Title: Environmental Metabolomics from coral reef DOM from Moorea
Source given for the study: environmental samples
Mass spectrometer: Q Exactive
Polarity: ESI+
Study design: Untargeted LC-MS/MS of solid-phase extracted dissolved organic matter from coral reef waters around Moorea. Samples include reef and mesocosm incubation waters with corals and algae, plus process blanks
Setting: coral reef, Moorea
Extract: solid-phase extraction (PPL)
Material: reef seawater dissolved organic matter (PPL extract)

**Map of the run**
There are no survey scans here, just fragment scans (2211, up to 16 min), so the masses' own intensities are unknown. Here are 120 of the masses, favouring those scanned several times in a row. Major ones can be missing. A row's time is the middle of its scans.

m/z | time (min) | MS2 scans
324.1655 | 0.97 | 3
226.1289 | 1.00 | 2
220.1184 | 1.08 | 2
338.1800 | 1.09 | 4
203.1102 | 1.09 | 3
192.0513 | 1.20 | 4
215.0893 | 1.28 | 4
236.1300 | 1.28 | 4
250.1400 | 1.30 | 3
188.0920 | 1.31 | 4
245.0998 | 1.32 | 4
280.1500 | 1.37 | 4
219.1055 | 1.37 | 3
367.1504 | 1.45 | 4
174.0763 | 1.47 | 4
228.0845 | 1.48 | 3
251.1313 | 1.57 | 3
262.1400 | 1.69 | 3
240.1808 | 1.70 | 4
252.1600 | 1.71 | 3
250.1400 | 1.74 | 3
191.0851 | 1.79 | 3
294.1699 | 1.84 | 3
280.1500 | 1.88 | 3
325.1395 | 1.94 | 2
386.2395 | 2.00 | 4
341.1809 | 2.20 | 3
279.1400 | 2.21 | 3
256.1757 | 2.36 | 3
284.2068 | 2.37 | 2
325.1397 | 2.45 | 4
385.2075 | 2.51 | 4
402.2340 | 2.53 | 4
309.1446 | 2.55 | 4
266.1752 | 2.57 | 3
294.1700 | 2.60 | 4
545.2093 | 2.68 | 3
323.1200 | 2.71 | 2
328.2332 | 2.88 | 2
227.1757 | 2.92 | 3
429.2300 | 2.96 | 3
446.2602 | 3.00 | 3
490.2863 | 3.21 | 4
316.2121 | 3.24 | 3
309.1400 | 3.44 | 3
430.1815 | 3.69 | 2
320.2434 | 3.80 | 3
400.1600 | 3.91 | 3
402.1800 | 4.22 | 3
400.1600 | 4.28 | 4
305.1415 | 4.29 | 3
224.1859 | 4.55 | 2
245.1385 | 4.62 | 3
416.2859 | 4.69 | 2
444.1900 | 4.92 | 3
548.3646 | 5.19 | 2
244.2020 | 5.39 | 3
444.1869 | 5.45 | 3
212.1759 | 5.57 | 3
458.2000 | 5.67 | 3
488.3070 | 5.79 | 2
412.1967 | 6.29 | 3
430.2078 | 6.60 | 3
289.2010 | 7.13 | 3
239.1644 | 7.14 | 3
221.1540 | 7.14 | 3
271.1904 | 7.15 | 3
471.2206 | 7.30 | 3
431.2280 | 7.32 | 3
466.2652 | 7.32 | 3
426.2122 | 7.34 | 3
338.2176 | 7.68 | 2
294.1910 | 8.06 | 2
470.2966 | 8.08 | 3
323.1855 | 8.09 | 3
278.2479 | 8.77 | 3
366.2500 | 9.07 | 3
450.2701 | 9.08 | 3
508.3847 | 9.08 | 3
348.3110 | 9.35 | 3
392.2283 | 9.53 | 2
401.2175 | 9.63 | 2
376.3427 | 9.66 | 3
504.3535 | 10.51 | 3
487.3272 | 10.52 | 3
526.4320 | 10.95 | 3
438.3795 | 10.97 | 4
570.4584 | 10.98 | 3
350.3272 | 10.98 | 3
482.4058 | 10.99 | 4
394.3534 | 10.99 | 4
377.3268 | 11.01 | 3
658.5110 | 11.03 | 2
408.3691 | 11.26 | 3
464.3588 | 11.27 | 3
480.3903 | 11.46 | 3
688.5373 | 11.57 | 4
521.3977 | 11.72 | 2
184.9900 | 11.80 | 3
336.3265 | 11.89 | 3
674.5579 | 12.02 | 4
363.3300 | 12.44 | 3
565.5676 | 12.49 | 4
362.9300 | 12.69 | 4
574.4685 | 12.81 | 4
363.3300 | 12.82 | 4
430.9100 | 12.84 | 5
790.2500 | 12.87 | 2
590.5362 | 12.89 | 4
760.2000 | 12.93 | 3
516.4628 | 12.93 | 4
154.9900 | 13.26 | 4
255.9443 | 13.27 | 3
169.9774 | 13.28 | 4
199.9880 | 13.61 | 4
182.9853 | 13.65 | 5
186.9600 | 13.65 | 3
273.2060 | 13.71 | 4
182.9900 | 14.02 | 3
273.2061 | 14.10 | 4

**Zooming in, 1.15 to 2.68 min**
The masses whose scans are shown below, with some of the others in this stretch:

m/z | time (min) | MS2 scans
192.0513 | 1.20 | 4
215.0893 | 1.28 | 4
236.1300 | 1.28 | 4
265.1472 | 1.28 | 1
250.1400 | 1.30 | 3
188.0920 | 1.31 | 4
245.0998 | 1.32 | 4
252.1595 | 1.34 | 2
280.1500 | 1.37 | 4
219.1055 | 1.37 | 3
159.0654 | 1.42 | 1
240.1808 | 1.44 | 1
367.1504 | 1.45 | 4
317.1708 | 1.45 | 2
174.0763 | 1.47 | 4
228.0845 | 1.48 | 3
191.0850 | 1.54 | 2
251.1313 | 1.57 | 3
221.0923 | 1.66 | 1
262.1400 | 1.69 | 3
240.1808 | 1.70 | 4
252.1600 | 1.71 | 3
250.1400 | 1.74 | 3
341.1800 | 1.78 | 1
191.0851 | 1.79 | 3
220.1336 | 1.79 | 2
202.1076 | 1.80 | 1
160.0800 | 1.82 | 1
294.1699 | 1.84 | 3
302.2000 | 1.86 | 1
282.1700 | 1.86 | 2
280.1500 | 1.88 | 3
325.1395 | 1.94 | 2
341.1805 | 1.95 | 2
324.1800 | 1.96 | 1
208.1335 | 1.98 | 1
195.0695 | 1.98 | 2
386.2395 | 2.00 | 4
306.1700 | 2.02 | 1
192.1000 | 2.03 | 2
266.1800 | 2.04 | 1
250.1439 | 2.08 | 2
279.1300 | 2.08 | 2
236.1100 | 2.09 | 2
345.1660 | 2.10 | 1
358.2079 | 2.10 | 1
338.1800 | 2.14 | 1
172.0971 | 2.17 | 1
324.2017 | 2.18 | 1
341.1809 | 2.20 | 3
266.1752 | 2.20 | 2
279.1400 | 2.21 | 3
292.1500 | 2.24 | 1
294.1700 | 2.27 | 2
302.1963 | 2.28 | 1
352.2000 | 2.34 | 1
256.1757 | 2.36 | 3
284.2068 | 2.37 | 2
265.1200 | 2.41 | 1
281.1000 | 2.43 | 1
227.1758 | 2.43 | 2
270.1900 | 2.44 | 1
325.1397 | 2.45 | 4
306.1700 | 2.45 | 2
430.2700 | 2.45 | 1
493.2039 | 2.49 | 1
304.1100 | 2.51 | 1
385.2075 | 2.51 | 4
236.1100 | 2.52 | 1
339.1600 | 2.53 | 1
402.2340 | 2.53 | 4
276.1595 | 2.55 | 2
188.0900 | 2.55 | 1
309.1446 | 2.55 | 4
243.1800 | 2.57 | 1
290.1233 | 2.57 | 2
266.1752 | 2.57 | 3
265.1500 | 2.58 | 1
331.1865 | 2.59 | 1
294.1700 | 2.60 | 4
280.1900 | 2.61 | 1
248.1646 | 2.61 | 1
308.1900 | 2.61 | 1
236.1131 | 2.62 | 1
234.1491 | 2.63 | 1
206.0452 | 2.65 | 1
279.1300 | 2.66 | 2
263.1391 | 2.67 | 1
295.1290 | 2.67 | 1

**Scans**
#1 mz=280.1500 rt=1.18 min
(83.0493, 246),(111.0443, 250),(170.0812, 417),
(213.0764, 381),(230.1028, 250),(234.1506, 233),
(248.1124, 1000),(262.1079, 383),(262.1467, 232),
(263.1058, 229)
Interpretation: By mass alone: 170.0812 C8H12NO3+, 83.0493 C5H7O+.

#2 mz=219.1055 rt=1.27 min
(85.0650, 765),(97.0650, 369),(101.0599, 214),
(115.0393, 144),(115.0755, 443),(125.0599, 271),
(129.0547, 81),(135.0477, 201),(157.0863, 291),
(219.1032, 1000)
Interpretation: Ranked ion formulas (unconfirmed): C10H19O3S+ 0.78. Assuming C10H19O3S+: peaks explained: 157.0863 C8H13O3+, 135.0477 C5H11O2S+, 129.0547 C6H9O3+, 125.0599 C7H9O2+, 115.0755 C6H11O2+, 115.0393 C5H7O3+, 101.0599 C5H9O2+, 97.0650 C6H9O+, 85.0650 C5H9O+.

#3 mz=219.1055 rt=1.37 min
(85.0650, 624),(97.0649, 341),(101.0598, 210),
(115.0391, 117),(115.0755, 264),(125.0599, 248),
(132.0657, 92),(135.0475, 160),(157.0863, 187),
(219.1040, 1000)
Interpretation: Best ion formula, uncertain: C10H19O3S+. This scan alone may not settle the call. Estimated probability 0.85.
Peak formulas, by exact mass:
  85.0650 C5H9O+
  97.0649 C6H9O+
  101.0598 C5H9O2+
  115.0391 C5H7O3+
  115.0755 C6H11O2+
  125.0599 C7H9O2+
  135.0475 C5H11O2S+ (C5H8O lost)
  157.0863 C8H13O3+ (C2H6S lost)
  219.1040 C10H19O3S+ (precursor)

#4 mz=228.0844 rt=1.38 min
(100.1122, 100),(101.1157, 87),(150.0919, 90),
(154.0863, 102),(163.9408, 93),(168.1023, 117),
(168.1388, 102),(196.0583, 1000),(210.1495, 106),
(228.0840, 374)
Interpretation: C8H15NNaO5+; most likely C8H15NO5 as [M+Na]+. No structure assigned. Estimated probability 0.79.
Peak formulas, by exact mass:
  100.1122 C6H14N+
  154.0863 C8H12NO2+
  196.0583 C7H11NNaO4+ (CH4O lost)
  228.0840 C8H15NNaO5+ (precursor)

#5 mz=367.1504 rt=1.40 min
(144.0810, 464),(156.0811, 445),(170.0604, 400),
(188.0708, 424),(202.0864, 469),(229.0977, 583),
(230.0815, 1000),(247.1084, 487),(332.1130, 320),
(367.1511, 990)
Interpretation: Likely 1-beta-D-Glucopyranosyl-L-tryptophan, NC(Cc1cn(C2OC(CO)C(O)C(O)C2O)c2ccccc12)C(=O)O or a close isomer (C17H22N2O7, [M+H]+). Estimated probability 0.75.
Peak formulas, by exact mass:
  144.0810 C10H10N+
  156.0811 C11H10N+
  170.0604 C11H8NO+
  188.0708 C11H10NO2+
  202.0864 C12H12NO2+
  229.0977 C13H13N2O2+
  230.0815 C13H12NO3+
  247.1084 C13H15N2O3+
  332.1130 C17H18NO6+ (H2O + NH3 lost)
  367.1511 C17H23N2O7+ (precursor)

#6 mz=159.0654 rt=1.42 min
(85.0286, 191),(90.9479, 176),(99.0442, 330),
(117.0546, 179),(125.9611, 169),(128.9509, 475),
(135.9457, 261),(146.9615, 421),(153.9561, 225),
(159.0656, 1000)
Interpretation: C7H11O4+; most likely C7H10O4 as [M+H]+. No structure assigned.

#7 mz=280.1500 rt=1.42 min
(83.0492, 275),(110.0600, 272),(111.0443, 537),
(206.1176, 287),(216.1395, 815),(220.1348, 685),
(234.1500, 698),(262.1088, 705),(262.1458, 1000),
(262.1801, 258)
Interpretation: By mass alone: 110.0600 C6H8NO+, 83.0492 C5H7O+.

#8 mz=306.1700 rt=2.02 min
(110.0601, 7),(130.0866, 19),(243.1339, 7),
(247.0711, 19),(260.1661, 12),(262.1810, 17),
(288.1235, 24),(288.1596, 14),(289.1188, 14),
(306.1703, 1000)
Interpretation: Composition C17H24NO4+; not identified further. This scan alone may not settle the call. Estimated probability 0.92.
Peak formulas, by exact mass:
  110.0601 C6H8NO+
  130.0866 C6H12NO2+
  262.1810 C16H24NO2+ (CO2 lost)
  288.1596 C17H22NO3+ (H2O lost)
  306.1703 C17H24NO4+ (precursor)

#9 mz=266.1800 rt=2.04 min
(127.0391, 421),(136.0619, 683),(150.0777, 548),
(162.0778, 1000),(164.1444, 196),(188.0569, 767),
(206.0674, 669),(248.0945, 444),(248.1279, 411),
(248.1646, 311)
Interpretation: Not annotated.

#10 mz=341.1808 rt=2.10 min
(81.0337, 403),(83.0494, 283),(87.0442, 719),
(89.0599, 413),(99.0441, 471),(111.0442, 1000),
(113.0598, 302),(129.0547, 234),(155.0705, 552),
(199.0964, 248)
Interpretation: Ranked ion formulas (unconfirmed): C14H29O9+ 0.81. If right, neutral C14H28O9, [M+H]+. Assuming C14H29O9+: fragments: 155.0705 C8H11O3+, 129.0547 C6H9O3+, 113.0598 C6H9O2+, 111.0442 C6H7O2+, 99.0441 C5H7O2+, 89.0599 C4H9O2+, 87.0442 C4H7O2+, 83.0494 C5H7O+, 81.0337 C5H5O+.

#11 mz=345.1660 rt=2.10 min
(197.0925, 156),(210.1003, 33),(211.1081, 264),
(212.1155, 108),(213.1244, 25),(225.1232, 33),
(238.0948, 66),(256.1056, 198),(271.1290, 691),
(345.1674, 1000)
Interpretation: C15H25N2O7+; most likely C15H24N2O7 as [M+H]+. No structure assigned. Estimated probability 0.88. Likely class: Carboxylic acids and derivatives.
Peak formulas, by exact mass:
  197.0925 C9H13N2O3+
  211.1081 C10H15N2O3+
  212.1155 C10H16N2O3+•
  225.1232 C11H17N2O3+
  256.1056 C11H16N2O5+•
  271.1290 C12H19N2O5+ (C3H6O2 lost)
  345.1674 C15H25N2O7+ (precursor)

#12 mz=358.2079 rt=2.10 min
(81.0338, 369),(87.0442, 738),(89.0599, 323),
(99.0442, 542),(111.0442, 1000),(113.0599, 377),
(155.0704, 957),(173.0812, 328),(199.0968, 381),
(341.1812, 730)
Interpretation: C14H32NO9+; most likely C14H28O9 as [M+NH4]+. No structure assigned. Estimated probability 0.98.
Peak formulas, by exact mass:
  81.0338 C5H5O+
  87.0442 C4H7O2+
  89.0599 C4H9O2+
  99.0442 C5H7O2+
  111.0442 C6H7O2+
  113.0599 C6H9O2+
  155.0704 C8H11O3+
  173.0812 C8H13O4+
  341.1812 C14H29O9+ (NH3 lost)

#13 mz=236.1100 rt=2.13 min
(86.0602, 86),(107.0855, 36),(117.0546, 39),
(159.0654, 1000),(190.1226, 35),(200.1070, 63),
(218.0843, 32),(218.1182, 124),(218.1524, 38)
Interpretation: By mass alone: 86.0602 C4H8NO+.

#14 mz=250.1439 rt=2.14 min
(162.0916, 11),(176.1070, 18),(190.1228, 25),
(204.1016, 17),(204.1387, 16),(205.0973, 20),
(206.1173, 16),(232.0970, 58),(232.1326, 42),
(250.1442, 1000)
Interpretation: Composition C14H20NO3+; not identified further. Estimated probability 1.00.
Peak formulas, by exact mass:
  162.0916 C10H12NO+ (C4H8O2 lost)
  176.1070 C11H14NO+ (C3H6O2 lost)
  190.1228 C12H16NO+ (C2H4O2 lost)
  204.1016 C12H14NO2+ (C2H6O lost)
  204.1387 C13H18NO+ (CH2O2 lost)
  206.1173 C12H16NO2+ (C2H4O lost)
  232.1326 C14H18NO2+ (H2O lost)
  250.1442 C14H20NO3+ (precursor)

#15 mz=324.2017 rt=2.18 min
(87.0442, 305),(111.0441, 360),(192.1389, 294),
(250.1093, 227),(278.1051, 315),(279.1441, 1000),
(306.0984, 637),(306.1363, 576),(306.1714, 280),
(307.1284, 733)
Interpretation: Best ion formula, uncertain: C14H30NO7+. This spectrum alone may not be enough to confirm it.

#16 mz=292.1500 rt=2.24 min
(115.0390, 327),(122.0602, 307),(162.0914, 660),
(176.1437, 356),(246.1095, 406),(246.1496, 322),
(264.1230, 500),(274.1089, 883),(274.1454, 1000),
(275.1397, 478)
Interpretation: By mass alone: 115.0390 C5H7O3+.

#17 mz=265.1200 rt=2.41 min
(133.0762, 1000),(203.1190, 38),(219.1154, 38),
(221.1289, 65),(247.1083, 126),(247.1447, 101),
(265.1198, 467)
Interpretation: Losses from the precursor: H2O to 247.1083. By mass alone: 133.0762 C8H9N2+. Ranked ion formulas (unconfirmed): C14H13N6+ 0.11.

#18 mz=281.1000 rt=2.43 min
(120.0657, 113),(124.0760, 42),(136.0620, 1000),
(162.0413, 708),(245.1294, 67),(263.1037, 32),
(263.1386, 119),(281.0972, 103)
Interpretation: Tentatively 3-hydroxy-2-(7H-purin-6-ylcarbamoylamino)butanoic acid, CC(O)C(NC(=O)Nc1ncnc2nc[nH]c12)C(=O)O (C10H12N6O4, [M+H]+). Estimated probability 0.65.
Ranked candidates for C10H12N6O4 [M+H]+:
  3-hydroxy-2-(7H-purin-6-ylcarbamoylamino)butanoic acid, CC(O)C(NC(=O)Nc1ncnc2nc[nH]c12)C(=O)O, p=0.65
  something else, p=0.35
Peak formulas, by exact mass:
  120.0657 C4H10NO3+
  124.0760 C7H10NO+
  136.0620 C5H6N5+
  162.0413 C6H4N5O+
  281.0972 C10H13N6O4+ (precursor)

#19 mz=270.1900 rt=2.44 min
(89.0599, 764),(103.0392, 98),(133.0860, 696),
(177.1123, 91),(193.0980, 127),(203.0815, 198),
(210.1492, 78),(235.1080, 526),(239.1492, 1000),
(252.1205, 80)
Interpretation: Not annotated.

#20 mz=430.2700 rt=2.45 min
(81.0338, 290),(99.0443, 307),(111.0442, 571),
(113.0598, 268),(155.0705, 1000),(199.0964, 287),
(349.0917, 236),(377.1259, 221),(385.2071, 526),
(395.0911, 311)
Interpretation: By mass alone: 155.0705 C8H11O3+, 113.0598 C6H9O2+, 111.0442 C6H7O2+, 99.0443 C5H7O2+, 81.0338 C5H5O+.

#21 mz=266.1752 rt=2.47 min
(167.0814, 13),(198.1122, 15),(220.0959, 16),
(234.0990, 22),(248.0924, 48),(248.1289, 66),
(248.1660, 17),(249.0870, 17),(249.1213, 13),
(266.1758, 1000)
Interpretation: Best ion formula, uncertain: C15H24NO3+.

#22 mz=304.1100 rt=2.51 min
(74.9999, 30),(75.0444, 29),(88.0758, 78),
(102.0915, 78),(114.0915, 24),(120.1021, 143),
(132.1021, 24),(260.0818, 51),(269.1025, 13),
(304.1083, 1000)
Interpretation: Ranked ion formulas (unconfirmed): C17H19ClNO2+ 0.53; C16H19NO3P+ 0.13. If right, neutral C17H18ClNO2, [M+H]+. Assuming C17H19ClNO2+: peaks explained: 132.1021 C6H14NO2+, 120.1021 C5H14NO2+, 114.0915 C6H12NO+, 102.0915 C5H12NO+, 88.0758 C4H10NO+, 75.0444 C3H7O2+, 74.9999 C3H4Cl+.

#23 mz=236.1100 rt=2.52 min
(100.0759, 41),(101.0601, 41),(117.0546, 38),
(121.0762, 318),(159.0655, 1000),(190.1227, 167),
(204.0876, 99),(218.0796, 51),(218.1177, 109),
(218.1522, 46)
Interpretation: No confident match or formula.

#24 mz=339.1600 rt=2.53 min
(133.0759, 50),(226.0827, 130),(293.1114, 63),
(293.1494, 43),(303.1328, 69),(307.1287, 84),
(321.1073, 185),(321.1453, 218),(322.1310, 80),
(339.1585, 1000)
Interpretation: By mass alone: 133.0759 C8H9N2+.

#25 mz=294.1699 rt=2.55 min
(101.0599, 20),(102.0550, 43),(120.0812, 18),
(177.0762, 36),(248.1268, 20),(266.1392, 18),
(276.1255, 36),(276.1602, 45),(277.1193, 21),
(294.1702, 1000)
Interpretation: Best ion formula, uncertain: C16H24NO4+. This scan alone may not settle the call. Estimated probability 0.79.
Peak formulas, by exact mass:
  101.0599 C5H9O2+
  102.0550 C4H8NO2+
  120.0812 C8H10N+
  266.1392 C14H20NO4+ (C2H4 lost)
  276.1602 C16H22NO3+ (H2O lost)
  294.1702 C16H24NO4+ (precursor)

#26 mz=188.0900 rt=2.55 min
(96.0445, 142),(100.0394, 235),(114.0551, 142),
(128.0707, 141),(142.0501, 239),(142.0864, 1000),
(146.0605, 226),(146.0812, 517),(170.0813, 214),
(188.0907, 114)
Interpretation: C8H14NO4+; most likely C8H13NO4 as [M+H]+. No structure assigned. Estimated probability 0.90.
Peak formulas, by exact mass:
  96.0445 C5H6NO+ (C3H8O3 lost)
  100.0394 C4H6NO2+ (C4H8O2 lost)
  114.0551 C5H8NO2+ (C3H6O2 lost)
  128.0707 C6H10NO2+ (C2H4O2 lost)
  142.0501 C6H8NO3+ (C2H6O lost)
  142.0864 C7H12NO2+ (CH2O2 lost)
  146.0812 C6H12NO3+ (C2H2O lost)
  170.0813 C8H12NO3+ (H2O lost)
  188.0907 C8H14NO4+ (precursor)

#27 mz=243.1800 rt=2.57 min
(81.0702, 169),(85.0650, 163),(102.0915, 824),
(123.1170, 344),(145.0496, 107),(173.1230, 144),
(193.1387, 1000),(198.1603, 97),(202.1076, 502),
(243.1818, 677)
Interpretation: By mass alone: 102.0915 C5H12NO+, 81.0702 C6H9+.

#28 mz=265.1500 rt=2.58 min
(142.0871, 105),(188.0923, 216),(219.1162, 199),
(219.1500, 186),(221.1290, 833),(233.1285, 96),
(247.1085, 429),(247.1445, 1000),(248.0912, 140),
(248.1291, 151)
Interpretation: Unassigned.

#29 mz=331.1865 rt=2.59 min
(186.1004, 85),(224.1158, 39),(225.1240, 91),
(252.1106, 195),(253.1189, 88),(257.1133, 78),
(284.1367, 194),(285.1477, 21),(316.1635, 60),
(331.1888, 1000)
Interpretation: Ranked ion formulas (unconfirmed): C15H27N2O6+ 0.46.

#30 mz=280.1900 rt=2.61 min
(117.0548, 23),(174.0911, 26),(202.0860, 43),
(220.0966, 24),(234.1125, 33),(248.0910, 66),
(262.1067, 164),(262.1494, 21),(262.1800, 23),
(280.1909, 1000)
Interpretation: Likely calcium adduct ion: CaC10H30N3O3+. Estimated probability 0.55.

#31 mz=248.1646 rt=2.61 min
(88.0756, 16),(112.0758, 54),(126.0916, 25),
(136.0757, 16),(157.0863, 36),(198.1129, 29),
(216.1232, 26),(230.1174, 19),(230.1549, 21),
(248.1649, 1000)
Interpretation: Best ion formula, uncertain: C15H22NO2+. Estimated probability 0.84.
Ranked candidates for C15H21NO2 [M+H]+:
  Ciclafrine, Oc1cccc(C2CNC3(CCCCCC3)O2)c1, p=0.07
  Ketobemidone, CCC(=O)C1(c2cccc(O)c2)CCN(C)CC1, p=0.06
  something else, p=0.87
Peak formulas, by exact mass:
  88.0756 C4H10NO+
  112.0758 C6H10NO+
  126.0916 C7H12NO+
  136.0757 C8H10NO+
  230.1549 C15H20NO+ (H2O lost)
  248.1649 C15H22NO2+ (precursor)

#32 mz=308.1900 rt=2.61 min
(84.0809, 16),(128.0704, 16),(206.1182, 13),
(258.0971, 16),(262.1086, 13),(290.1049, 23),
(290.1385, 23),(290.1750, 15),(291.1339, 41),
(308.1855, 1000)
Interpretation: By mass alone: 84.0809 C5H10N+. Often a marker: 84.0809 (lysine or pipecolate immonium); isomers are possible.

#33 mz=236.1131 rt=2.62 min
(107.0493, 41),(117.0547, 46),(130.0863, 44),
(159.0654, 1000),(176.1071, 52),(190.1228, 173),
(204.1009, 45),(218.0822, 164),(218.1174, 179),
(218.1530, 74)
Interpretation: Likely triacetin, CC(=O)OCC(COC(C)=O)OC(C)=O (C9H14O6, [M+NH4]+). Estimated probability 0.79.
Ranked candidates for C9H14O6 [M+NH4]+:
  triacetin, CC(=O)OCC(COC(C)=O)OC(C)=O, p=0.79
  1,1-diacetyloxypropan-2-yl acetate, CC(=O)OC(C)C(OC(C)=O)OC(C)=O, p=0.04
  something else, p=0.17
Peak formulas, by exact mass:
  107.0493 C7H7O+
  117.0547 C5H9O3+
  159.0654 C7H11O4+ (C2H7NO2 lost)

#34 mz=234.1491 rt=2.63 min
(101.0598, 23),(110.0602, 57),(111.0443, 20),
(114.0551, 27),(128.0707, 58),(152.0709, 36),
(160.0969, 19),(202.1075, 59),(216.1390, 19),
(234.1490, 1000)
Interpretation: Composition C14H20NO2+; not identified further. Estimated probability 0.99.
Peak formulas, by exact mass:
  101.0598 C5H9O2+
  110.0602 C6H8NO+
  111.0443 C6H7O2+
  114.0551 C5H8NO2+
  128.0707 C6H10NO2+
  152.0709 C8H10NO2+ (C6H10 lost)
  216.1390 C14H18NO+ (H2O lost)
  234.1490 C14H20NO2+ (precursor)

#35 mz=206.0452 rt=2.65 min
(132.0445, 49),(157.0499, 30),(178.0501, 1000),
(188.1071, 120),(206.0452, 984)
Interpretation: Tentatively xanthurenic acid, O=C(O)c1cc(O)c2cccc(O)c2n1 (C10H7NO4, [M+H]+). Estimated probability 0.58. Likely class: Quinolines and derivatives.
Ranked candidates for C10H7NO4 [M+H]+:
  xanthurenic acid, O=C(O)c1cc(O)c2cccc(O)c2n1, p=0.58
  6-hydroxykynurenic acid, O=C(O)c1cc(=O)c2cc(O)ccc2[nH]1, p=0.05
  something else, p=0.37
Peak formulas, by exact mass:
  132.0445 C8H6NO+ (C2H2O3 lost)
  178.0501 C9H8NO3+ (CO lost)
  206.0452 C10H8NO4+ (precursor)

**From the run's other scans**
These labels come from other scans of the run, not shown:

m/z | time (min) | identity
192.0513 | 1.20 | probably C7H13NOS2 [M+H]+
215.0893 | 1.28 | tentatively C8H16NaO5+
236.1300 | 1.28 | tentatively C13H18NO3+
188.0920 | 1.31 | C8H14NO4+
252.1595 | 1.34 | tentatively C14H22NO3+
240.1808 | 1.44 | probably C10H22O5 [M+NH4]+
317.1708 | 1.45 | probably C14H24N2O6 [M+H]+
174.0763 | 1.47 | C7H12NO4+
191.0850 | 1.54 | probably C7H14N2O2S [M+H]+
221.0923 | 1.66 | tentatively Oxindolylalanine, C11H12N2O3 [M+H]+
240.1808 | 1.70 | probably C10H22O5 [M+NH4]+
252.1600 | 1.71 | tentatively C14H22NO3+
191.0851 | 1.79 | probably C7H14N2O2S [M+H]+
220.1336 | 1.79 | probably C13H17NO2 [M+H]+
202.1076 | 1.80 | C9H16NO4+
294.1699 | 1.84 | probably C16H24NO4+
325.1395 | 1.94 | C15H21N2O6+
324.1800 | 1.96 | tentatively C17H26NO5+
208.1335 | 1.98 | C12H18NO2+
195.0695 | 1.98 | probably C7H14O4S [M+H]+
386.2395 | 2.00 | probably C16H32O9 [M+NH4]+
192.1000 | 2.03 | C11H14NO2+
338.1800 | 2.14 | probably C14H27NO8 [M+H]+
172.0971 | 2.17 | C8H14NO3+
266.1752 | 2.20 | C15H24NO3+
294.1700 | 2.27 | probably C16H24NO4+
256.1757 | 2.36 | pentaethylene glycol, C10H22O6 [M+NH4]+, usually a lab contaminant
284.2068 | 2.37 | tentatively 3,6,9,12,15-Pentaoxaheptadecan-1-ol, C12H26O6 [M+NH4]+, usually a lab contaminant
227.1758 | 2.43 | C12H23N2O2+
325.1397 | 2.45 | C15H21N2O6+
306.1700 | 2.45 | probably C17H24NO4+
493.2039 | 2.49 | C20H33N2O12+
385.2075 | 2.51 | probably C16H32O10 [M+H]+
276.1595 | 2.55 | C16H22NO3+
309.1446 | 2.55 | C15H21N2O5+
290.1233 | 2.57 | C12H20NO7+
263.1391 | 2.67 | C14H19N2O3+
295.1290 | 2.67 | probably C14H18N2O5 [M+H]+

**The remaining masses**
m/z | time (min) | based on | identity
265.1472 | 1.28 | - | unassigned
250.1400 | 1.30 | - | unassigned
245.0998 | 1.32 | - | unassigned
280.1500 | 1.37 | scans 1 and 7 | unassigned
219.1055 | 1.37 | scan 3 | tentatively C10H19O3S+
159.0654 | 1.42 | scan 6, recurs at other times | probably C7H10O4 [M+H]+ (perhaps background, or a peak's tail)
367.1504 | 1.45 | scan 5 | likely 1-beta-D-Glucopyranosyl-L-tryptophan or an isomer, C17H22N2O7 [M+H]+
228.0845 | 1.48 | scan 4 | probably C8H15NO5 [M+Na]+
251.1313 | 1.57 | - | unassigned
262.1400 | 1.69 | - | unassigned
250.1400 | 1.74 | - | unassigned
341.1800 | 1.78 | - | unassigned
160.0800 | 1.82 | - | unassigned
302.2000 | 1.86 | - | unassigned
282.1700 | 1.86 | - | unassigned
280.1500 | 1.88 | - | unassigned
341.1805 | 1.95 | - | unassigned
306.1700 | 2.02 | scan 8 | probably C17H24NO4+
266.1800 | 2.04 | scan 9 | unassigned
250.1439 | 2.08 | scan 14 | C14H20NO3+
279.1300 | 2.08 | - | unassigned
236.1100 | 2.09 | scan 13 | unassigned
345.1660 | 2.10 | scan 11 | probably C15H24N2O7 [M+H]+
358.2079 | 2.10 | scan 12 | probably C14H28O9 [M+NH4]+
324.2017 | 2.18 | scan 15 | tentatively C14H30NO7+
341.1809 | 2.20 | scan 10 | unassigned
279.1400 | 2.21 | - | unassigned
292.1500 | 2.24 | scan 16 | unassigned
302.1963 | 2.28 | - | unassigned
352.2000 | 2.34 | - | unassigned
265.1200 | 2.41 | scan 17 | unassigned
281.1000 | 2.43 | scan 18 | tentatively 3-hydroxy-2-(7H-purin-6-ylcarbamoylamino)butanoic acid, C10H12N6O4 [M+H]+
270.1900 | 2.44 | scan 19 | unassigned
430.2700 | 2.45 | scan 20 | unassigned
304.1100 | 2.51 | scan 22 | unassigned
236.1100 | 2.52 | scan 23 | unassigned
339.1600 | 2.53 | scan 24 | unassigned
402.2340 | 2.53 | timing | probably [M+NH4]+ of the molecule that gives 385.2075 (C16H32O10)
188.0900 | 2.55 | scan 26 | probably C8H13NO4 [M+H]+
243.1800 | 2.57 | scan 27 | unassigned
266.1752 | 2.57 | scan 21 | tentatively C15H24NO3+
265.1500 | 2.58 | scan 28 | unassigned
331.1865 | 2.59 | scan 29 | unassigned
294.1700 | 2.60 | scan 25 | tentatively C16H24NO4+
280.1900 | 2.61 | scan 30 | probably a calcium adduct ion
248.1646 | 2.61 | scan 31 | tentatively C15H22NO2+
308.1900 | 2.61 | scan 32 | unassigned
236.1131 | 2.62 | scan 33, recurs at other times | likely triacetin, C9H14O6 [M+NH4]+ (perhaps background, or a peak's tail)
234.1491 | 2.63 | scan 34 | C14H20NO2+
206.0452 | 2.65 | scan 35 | tentatively xanthurenic acid, C10H7NO4 [M+H]+
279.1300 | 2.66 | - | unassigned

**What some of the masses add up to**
- At 2.51 min, 2 masses probably come from one molecule, C16H32O10: 385.2075 [M+H]+ and 402.2340 [M+NH4]+.